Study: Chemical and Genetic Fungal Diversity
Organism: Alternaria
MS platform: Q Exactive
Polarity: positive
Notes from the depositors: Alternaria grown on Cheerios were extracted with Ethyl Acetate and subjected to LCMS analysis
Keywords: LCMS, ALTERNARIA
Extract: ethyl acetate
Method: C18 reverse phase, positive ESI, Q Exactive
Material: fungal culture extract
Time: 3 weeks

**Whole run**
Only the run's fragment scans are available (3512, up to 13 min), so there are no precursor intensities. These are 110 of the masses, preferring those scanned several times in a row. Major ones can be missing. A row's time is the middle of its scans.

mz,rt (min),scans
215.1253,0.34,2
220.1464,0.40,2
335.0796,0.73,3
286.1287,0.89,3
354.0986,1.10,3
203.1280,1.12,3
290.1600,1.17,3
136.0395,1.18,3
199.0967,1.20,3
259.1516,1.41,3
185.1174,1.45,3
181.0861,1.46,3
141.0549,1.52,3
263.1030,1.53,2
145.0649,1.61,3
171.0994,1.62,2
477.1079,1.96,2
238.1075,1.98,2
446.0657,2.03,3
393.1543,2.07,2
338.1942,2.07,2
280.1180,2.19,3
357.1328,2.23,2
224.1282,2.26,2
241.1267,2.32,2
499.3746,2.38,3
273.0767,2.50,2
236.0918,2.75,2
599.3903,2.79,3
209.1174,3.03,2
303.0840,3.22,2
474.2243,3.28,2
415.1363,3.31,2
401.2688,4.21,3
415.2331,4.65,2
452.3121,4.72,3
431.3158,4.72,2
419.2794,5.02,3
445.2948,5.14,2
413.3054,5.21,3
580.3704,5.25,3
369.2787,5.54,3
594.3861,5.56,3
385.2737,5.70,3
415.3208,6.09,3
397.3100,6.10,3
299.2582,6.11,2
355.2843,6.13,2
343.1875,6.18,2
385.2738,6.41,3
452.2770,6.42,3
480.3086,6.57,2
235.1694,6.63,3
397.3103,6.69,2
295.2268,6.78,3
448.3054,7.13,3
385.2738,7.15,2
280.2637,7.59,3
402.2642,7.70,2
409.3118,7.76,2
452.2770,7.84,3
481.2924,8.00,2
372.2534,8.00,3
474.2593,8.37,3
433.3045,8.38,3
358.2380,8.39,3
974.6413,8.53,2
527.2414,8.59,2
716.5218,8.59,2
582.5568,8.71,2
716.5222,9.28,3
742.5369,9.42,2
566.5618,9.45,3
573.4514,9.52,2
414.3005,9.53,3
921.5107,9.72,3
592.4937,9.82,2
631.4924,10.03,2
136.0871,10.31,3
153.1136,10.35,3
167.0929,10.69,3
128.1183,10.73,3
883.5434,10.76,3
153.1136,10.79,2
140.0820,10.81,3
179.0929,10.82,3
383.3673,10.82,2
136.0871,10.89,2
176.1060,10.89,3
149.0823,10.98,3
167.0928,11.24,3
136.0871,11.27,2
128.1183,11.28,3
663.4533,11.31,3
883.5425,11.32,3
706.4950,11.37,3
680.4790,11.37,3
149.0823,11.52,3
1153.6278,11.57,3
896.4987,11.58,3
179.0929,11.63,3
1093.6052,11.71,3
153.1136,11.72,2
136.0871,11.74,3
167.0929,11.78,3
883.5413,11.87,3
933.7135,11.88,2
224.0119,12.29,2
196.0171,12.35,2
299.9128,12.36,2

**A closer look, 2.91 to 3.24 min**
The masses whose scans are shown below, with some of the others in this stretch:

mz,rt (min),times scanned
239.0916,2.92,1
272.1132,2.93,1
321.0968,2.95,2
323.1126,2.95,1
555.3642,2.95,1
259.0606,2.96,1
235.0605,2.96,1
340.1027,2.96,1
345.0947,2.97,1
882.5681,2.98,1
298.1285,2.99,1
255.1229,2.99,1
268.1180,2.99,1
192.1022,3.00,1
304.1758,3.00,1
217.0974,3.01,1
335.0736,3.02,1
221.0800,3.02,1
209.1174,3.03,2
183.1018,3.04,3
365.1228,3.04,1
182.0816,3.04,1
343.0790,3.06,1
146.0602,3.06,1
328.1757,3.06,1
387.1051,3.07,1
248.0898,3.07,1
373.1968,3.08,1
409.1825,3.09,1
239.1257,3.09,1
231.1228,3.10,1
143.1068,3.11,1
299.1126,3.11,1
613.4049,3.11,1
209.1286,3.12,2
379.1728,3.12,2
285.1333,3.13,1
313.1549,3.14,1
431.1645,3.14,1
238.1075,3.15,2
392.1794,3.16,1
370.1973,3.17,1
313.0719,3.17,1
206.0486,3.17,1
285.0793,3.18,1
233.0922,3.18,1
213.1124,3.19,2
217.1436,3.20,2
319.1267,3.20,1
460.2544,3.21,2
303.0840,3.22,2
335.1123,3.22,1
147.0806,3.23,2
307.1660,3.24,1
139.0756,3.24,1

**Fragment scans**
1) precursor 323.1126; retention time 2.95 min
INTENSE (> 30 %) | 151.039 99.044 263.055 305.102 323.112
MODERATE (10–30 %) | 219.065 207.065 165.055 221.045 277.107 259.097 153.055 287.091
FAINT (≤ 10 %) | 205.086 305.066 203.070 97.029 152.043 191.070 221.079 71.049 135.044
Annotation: The ion is C16H19O7+.
Peak formulas, by exact mass: 323.112 C16H19O7+ precursor; 305.102 C16H17O6+ (H2O lost); 287.091 C16H15O5+ (2 H2O lost); 277.107 C15H17O5+ (CH2O2 lost); 263.055 C13H11O6+ (C3H8O lost); 259.097 C15H15O4+ (CH2O2 + H2O lost); 221.045 C11H9O5+; 219.065 C12H11O4+; 207.065 C11H11O4+; 205.086 C12H13O3+; 203.070 C12H11O3+; 191.070 C11H11O3+; 165.055 C9H9O3+; 153.055 C8H9O3+; 151.039 C8H7O3+; 135.044 C8H7O2+; 99.044 C5H7O2+; 97.029 C5H5O2+; 71.049 C4H7O+

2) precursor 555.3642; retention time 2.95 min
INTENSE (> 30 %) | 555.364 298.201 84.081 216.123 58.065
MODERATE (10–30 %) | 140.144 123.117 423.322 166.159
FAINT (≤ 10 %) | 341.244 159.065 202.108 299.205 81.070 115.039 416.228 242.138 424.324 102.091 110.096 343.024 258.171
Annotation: Likely formula C29H50N2O8 ([M+H]+, ion C29H51N2O8+).
Peak formulas, by exact mass: 555.364 C29H51N2O8+ precursor; 423.322 C24H43N2O4+; 416.228 C20H34NO8+; 341.244 C18H33N2O4+; 298.201 C16H28NO4+; 242.138 C12H20NO4+; 216.123 C10H18NO4+; 202.108 C9H16NO4+; 166.159 C11H20N+; 159.065 C7H11O4+; 140.144 C9H18N+; 123.117 C9H15+; 115.039 C5H7O3+; 110.096 C7H12N+; 102.091 C5H12NO+; 84.081 C5H10N+; 81.070 C6H9+; 58.065 C3H8N+

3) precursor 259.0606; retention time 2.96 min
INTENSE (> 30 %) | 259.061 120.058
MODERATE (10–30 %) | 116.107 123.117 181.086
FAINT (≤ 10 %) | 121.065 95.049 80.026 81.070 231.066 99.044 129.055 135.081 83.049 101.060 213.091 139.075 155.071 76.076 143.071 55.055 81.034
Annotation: The ion is C14H11O5+. This scan alone may not settle the call.

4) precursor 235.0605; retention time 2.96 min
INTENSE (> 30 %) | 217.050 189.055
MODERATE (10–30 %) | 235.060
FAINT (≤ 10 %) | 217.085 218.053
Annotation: Likely formula C12H10O5 ([M+H]+, ion C12H11O5+).
Peak formulas, by exact mass: 235.060 C12H11O5+ precursor; 217.050 C12H9O4+ (H2O lost); 189.055 C11H9O3+ (CH2O2 lost)
Chance of each structure for C12H10O5 [M+H]+: Cc1cc(=O)c2c(CC(=O)O)cc(O)cc2o1: 0.12; Anhydrobrazilic Acid, COc1ccc2c(=O)c(CC(=O)O)coc2c1: 0.08; 6-acetyl-5,7-dihydroxy-2-methylchromen-4-one, CC(=O)c1c(O)cc2oc(C)cc(=O)c2c1O: 0.04; not listed: 0.76

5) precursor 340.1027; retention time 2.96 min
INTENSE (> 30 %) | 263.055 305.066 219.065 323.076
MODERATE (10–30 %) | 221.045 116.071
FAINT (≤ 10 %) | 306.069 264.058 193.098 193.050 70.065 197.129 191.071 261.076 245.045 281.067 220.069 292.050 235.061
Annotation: The ion is C15H18NO8+.
Peak formulas, by exact mass: 323.076 C15H15O8+ (NH3 lost); 305.066 C15H13O7+ (H2O + NH3 lost); 263.055 C13H11O6+ (C2H7NO2 lost); 221.045 C11H9O5+; 219.065 C12H11O4+; 193.050 C10H9O4+; 191.071 C11H11O3+

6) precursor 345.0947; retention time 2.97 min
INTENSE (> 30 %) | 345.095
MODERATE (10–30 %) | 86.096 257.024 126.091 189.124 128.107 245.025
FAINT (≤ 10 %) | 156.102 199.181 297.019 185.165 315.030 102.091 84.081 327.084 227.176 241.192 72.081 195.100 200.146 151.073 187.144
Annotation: Mass differences fit H2O to 327.084. Fragments with one fitting formula: 156.102 C8H14NO2+, 128.107 C7H14NO+, 126.091 C7H12NO+, 102.091 C5H12NO+, 86.096 C5H12N+, 84.081 C5H10N+, 72.081 C4H10N+. No formula scored well. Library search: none.

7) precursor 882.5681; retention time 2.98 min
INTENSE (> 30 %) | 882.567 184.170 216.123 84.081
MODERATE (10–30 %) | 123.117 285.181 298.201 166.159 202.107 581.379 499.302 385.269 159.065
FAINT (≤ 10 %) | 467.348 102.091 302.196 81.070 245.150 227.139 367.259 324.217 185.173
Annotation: Fragments with one fitting formula: 166.159 C11H20N+, 159.065 C7H11O4+, 123.117 C9H15+, 102.091 C5H12NO+, 84.081 C5H10N+, 81.070 C6H9+. No formula scored well. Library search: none.

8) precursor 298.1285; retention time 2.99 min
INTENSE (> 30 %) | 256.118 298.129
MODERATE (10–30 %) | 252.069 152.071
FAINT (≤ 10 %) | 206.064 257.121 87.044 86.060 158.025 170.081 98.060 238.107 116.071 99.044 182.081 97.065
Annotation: The ion is C14H20NO6+.
Peak formulas, by exact mass: 298.129 C14H20NO6+ precursor; 256.118 C12H18NO5+ (C2H2O lost); 170.081 C8H12NO3+; 152.071 C8H10NO2+; 98.060 C5H8NO+; 87.044 C4H7O2+; 86.060 C4H8NO+

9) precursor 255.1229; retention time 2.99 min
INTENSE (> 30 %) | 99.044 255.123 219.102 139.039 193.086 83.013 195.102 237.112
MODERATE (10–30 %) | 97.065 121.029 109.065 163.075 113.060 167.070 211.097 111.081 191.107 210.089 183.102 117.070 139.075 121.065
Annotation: Likely formula C13H18O5 ([M+H]+, ion C13H19O5+).
Peak formulas, by exact mass: 255.123 C13H19O5+ precursor; 237.112 C13H17O4+ (H2O lost); 219.102 C13H15O3+ (2 H2O lost); 211.097 C11H15O4+ (C2H4O lost); 210.089 C11H14O4+•; 195.102 C11H15O3+ (C2H4O2 lost); 193.086 C11H13O3+ (C2H6O2 lost); 191.107 C12H15O2+ (CH2O2 + H2O lost); 183.102 C10H15O3+ (C3H4O2 lost); 167.070 C9H11O3+ (C4H8O2 lost); 163.075 C10H11O2+ (C3H8O3 lost); 139.075 C8H11O2+; 139.039 C7H7O3+; 121.065 C8H9O+; 121.029 C7H5O2+; 117.070 C9H9+; 113.060 C6H9O2+; 111.081 C7H11O+; 109.065 C7H9O+; 99.044 C5H7O2+; 97.065 C6H9O+; 83.013 C4H3O2+
Chance of each structure for C13H18O5 [M+H]+: CC(=CC(C)(O)C(C)O)c1cc(O)c(C)c(=O)o1 (in silico): 0.11; not listed: 0.89

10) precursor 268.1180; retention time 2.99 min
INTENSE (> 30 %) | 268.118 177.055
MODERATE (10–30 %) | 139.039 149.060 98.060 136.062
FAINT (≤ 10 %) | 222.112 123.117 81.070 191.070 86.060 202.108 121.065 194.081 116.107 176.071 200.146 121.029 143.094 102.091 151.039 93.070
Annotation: The ion is C13H18NO5+.
Peak formulas, by exact mass: 268.118 C13H18NO5+ precursor; 222.112 C12H16NO3+ (CH2O2 lost); 202.108 C9H16NO4+ (C4H2O lost); 194.081 C10H12NO3+ (C3H6O2 lost); 191.070 C11H11O3+ (C2H7NO2 lost); 177.055 C10H9O3+ (C3H9NO2 lost); 176.071 C10H10NO2+ (C3H8O3 lost); 151.039 C8H7O3+; 149.060 C9H9O2+; 139.039 C7H7O3+; 123.117 C9H15+; 121.065 C8H9O+; 121.029 C7H5O2+; 116.107 C6H14NO+; 102.091 C5H12NO+; 98.060 C5H8NO+; 93.070 C7H9+; 86.060 C4H8NO+; 81.070 C6H9+

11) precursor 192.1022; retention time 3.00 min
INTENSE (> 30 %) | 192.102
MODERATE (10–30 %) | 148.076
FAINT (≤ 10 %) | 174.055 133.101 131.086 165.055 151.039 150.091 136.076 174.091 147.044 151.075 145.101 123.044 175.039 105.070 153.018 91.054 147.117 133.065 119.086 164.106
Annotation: The ion is C11H14NO2+.
Peak formulas, by exact mass: 192.102 C11H14NO2+ precursor; 174.091 C11H12NO+ (H2O lost); 164.106 C10H14NO+ (CO lost); 151.075 C9H11O2+ (C2H3N lost); 150.091 C9H12NO+ (C2H2O lost); 148.076 C9H10NO+ (C2H4O lost); 147.044 C9H7O2+ (C2H7N lost); 136.076 C8H10NO+ (C3H4O lost); 133.101 C10H13+ (CHNO2 lost); 133.065 C9H9O+ (C2H5NO lost); 131.086 C10H11+ (CH3NO2 lost); 123.044 C7H7O2+ (C4H7N lost); 119.086 C9H11+ (C2H3NO2 lost); 105.070 C8H9+ (C3H5NO2 lost); 91.054 C7H7+

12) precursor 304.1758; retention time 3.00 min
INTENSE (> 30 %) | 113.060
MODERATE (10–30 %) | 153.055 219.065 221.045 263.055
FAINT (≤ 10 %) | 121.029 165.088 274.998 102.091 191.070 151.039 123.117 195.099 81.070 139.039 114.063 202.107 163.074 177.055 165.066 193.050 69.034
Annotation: [M+NH4]+ of C14H22O6; a weak lead is C=C(C)C(=O)OCCOCCOCCOC(=O)C(=C)C or something close to it.
Peak formulas, by exact mass: 191.070 C11H11O3+; 153.055 C8H9O3+; 151.039 C8H7O3+; 123.117 C9H15+; 121.029 C7H5O2+; 113.060 C6H9O2+
Chance of each structure for C14H22O6 [M+NH4]+: C=C(C)C(=O)OCCOCCOCCOC(=O)C(=C)C: 0.35; not listed: 0.65

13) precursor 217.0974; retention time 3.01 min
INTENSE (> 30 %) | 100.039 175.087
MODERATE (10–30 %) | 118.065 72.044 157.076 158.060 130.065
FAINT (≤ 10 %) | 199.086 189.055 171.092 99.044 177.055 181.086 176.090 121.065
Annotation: The ion is C12H13N2O2+. Class: Indoles and derivatives.
Peak formulas, by exact mass: 199.086 C12H11N2O+ (H2O lost); 175.087 C10H11N2O+ (C2H2O lost); 171.092 C11H11N2+ (CH2O2 lost); 158.060 C10H8NO+ (C2H5NO lost); 157.076 C10H9N2+ (C2H4O2 lost); 130.065 C9H8N+ (C3H5NO2 lost); 118.065 C8H8N+ (C4H5NO2 lost); 100.039 C4H6NO2+; 99.044 C5H7O2+; 72.044 C3H6NO+

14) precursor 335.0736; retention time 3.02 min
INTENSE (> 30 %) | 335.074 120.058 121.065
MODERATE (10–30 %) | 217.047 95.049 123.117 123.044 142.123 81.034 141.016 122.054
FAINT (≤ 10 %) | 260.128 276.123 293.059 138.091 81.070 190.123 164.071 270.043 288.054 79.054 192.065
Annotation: Likely formula C14H16O8 ([M+Na]+, ion C14H16NaO8+).
Peak formulas, by exact mass: 335.074 C14H16NaO8+ precursor; 217.047 C10H10NaO4+; 141.016 C4H6NaO4+; 123.044 C7H7O2+; 121.065 C8H9O+; 120.058 C8H8O+•; 95.049 C6H7O+; 81.070 C6H9+; 81.034 C5H5O+; 79.054 C6H7+

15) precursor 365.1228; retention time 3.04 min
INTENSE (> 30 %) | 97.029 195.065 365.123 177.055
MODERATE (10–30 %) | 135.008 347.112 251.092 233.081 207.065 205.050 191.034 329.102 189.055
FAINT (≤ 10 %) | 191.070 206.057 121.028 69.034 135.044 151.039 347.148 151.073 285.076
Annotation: Tentative composition C18H21O8+.
Peak formulas, by exact mass: 365.123 C18H21O8+ precursor; 347.112 C18H19O7+ (H2O lost); 329.102 C18H17O6+ (2 H2O lost); 285.076 C16H13O5+; 251.092 C13H15O5+; 233.081 C13H13O4+; 207.065 C11H11O4+; 205.050 C11H9O4+; 195.065 C10H11O4+; 191.070 C11H11O3+; 191.034 C10H7O4+; 189.055 C11H9O3+; 177.055 C10H9O3+; 151.039 C8H7O3+; 135.044 C8H7O2+; 121.028 C7H5O2+; 97.029 C5H5O2+; 69.034 C4H5O+

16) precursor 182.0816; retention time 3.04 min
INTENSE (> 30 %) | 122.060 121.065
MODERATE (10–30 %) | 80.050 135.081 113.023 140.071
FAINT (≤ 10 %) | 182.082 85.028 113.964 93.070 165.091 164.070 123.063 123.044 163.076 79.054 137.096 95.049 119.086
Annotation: Likely formula C9H11NO3 ([M+H]+, ion C9H12NO3+).
Peak formulas, by exact mass: 182.082 C9H12NO3+ precursor; 164.070 C9H10NO2+ (H2O lost); 140.071 C7H10NO2+ (C2H2O lost); 123.044 C7H7O2+ (C2H5NO lost); 122.060 C7H8NO+ (C2H4O2 lost); 121.065 C8H9O+ (CH3NO2 lost); 113.023 C5H5O3+ (C4H7N lost); 93.070 C7H9+ (C2H3NO3 lost); 85.028 C4H5O2+ (C5H7NO lost); 80.050 C5H6N+

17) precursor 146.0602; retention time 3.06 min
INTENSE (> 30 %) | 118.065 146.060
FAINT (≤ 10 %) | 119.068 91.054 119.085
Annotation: The ion is C9H8NO+.
Peak formulas, by exact mass: 146.060 C9H8NO+ precursor; 118.065 C8H8N+ (CO lost); 91.054 C7H7+ (C2HNO lost)

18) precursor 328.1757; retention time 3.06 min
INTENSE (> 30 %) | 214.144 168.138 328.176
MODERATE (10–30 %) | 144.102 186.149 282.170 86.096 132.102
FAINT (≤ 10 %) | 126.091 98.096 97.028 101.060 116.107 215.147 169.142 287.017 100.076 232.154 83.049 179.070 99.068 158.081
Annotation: Likely formula C16H25NO6 ([M+H]+, ion C16H26NO6+). Class: Carboxylic acids and derivatives.
Peak formulas, by exact mass: 328.176 C16H26NO6+ precursor; 282.170 C15H24NO4+ (CH2O2 lost); 214.144 C11H20NO3+; 186.149 C10H20NO2+; 168.138 C10H18NO+; 144.102 C7H14NO2+; 132.102 C6H14NO2+; 126.091 C7H12NO+; 116.107 C6H14NO+; 101.060 C5H9O2+; 98.096 C6H12N+; 97.028 C5H5O2+; 86.096 C5H12N+

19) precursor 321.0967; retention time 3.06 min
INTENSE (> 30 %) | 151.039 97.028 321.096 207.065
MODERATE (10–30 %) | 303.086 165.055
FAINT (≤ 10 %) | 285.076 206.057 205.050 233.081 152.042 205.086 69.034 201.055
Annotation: Likely formula C16H16O7 ([M+H]+, ion C16H17O7+).
Peak formulas, by exact mass: 321.096 C16H17O7+ precursor; 303.086 C16H15O6+ (H2O lost); 285.076 C16H13O5+ (2 H2O lost); 233.081 C13H13O4+ (C3H4O3 lost); 207.065 C11H11O4+; 205.086 C12H13O3+; 205.050 C11H9O4+; 165.055 C9H9O3+; 151.039 C8H7O3+; 97.028 C5H5O2+

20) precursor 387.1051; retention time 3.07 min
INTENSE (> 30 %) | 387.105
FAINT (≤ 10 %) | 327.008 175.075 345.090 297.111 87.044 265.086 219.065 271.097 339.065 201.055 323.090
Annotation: Likely formula C18H20O8 ([M+Na]+, ion C18H20NaO8+). This ion alone may not settle the call.
Peak formulas, by exact mass: 387.105 C18H20NaO8+ precursor; 271.097 C16H15O4+; 265.086 C17H13O3+; 219.065 C12H11O4+; 201.055 C12H9O3+; 175.075 C11H11O2+; 87.044 C4H7O2+

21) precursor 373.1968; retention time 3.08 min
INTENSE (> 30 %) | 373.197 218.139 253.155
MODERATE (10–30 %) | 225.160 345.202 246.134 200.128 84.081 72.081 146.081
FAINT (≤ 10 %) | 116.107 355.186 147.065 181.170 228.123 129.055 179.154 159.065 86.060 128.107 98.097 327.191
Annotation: Likely formula C17H28N2O7 ([M+H]+, ion C17H29N2O7+).
Peak formulas, by exact mass: 373.197 C17H29N2O7+ precursor; 355.186 C17H27N2O6+ (H2O lost); 345.202 C16H29N2O6+ (CO lost); 327.191 C16H27N2O5+ (CH2O2 lost); 253.155 C13H21N2O3+; 246.134 C11H20NO5+; 228.123 C11H18NO4+; 225.160 C12H21N2O2+; 218.139 C10H20NO4+; 200.128 C10H18NO3+; 181.170 C11H21N2+; 179.154 C11H19N2+; 159.065 C7H11O4+; 147.065 C6H11O4+; 146.081 C6H12NO3+; 129.055 C6H9O3+; 128.107 C7H14NO+; 116.107 C6H14NO+; 98.097 C6H12N+; 86.060 C4H8NO+; 84.081 C5H10N+; 72.081 C4H10N+

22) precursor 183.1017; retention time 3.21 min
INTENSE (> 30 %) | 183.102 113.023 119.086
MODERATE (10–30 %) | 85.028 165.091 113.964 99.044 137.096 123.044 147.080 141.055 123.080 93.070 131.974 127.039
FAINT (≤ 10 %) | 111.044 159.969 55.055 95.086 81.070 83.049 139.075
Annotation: The ion is C10H15O3+.
Peak formulas, by exact mass: 183.102 C10H15O3+ precursor; 165.091 C10H13O2+ (H2O lost); 147.080 C10H11O+ (2 H2O lost); 141.055 C7H9O3+ (C3H6 lost); 139.075 C8H11O2+ (C2H4O lost); 137.096 C9H13O+ (CH2O2 lost); 127.039 C6H7O3+ (C4H8 lost); 123.080 C8H11O+ (C2H4O2 lost); 123.044 C7H7O2+ (C3H8O lost); 119.086 C9H11+ (CH2O2 + H2O lost); 113.023 C5H5O3+ (C5H10 lost); 111.044 C6H7O2+ (C4H8O lost); 99.044 C5H7O2+ (C5H8O lost); 95.086 C7H11+ (C3H4O3 lost); 93.070 C7H9+ (C3H6O3 lost); 85.028 C4H5O2+ (C6H10O lost); 83.049 C5H7O+; 81.070 C6H9+; 55.055 C4H7+

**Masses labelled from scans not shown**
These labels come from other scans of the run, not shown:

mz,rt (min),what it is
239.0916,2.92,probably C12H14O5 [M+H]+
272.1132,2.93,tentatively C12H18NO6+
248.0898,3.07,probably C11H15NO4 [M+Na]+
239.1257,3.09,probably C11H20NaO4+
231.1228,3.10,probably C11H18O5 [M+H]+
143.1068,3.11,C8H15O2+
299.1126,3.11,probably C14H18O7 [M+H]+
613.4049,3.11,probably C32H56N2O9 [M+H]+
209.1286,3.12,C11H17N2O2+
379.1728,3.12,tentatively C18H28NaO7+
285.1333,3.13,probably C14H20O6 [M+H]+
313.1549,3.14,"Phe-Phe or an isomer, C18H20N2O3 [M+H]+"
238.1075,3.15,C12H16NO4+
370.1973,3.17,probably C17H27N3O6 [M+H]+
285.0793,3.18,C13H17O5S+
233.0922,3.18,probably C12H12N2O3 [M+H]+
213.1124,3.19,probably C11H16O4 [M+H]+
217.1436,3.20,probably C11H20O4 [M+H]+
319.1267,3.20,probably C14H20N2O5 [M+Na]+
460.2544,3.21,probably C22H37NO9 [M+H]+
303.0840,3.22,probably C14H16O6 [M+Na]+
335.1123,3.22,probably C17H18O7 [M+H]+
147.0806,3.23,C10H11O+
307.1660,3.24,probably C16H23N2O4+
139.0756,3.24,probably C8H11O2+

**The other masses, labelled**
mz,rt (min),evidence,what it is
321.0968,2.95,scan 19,probably C16H16O7 [M+H]+
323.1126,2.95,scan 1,C16H19O7+
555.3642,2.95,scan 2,probably C29H50N2O8 [M+H]+
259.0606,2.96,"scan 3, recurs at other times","probably C14H11O5+ (perhaps background, or a peak's tail)"
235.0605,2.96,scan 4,probably C12H10O5 [M+H]+
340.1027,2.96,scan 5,C15H18NO8+
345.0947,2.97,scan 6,unknown
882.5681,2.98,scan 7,unknown
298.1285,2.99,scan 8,C14H20NO6+
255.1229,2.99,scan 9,probably C13H18O5 [M+H]+
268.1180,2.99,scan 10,C13H18NO5+
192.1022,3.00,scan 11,C11H14NO2+
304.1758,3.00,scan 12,"tentatively C=C(C)C(=O)OCCOCCOCCOC(=O)C(=C)C or an isomer, C14H22O6 [M+NH4]+, usually a lab contaminant"
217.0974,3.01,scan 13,C12H13N2O2+
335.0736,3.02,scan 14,probably C14H16O8 [M+Na]+
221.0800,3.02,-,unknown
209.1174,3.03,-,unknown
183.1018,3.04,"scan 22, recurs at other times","C10H15O3+ (perhaps background, or a peak's tail)"
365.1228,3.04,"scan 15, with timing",probably [M+H]+ of the molecule that gives 387.1051 (C18H20O8)
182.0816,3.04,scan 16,probably C9H11NO3 [M+H]+
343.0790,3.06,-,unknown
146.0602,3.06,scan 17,C9H8NO+
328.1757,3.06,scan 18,probably C16H25NO6 [M+H]+
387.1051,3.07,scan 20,probably C18H20O8 [M+Na]+
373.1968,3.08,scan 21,probably C17H28N2O7 [M+H]+
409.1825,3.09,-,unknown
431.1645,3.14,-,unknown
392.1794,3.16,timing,probably [M+Na]+ of the molecule that gives 370.1973 (C17H27N3O6)
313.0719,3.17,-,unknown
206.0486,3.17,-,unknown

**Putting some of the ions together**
- At 3.07 min, 2 masses probably come from one molecule, C18H20O8: 387.1051 [M+Na]+ and 365.1228 [M+H]+.
- At 3.17 min, 2 masses probably come from one molecule, C17H27N3O6: 370.1973 [M+H]+ and 392.1794 [M+Na]+.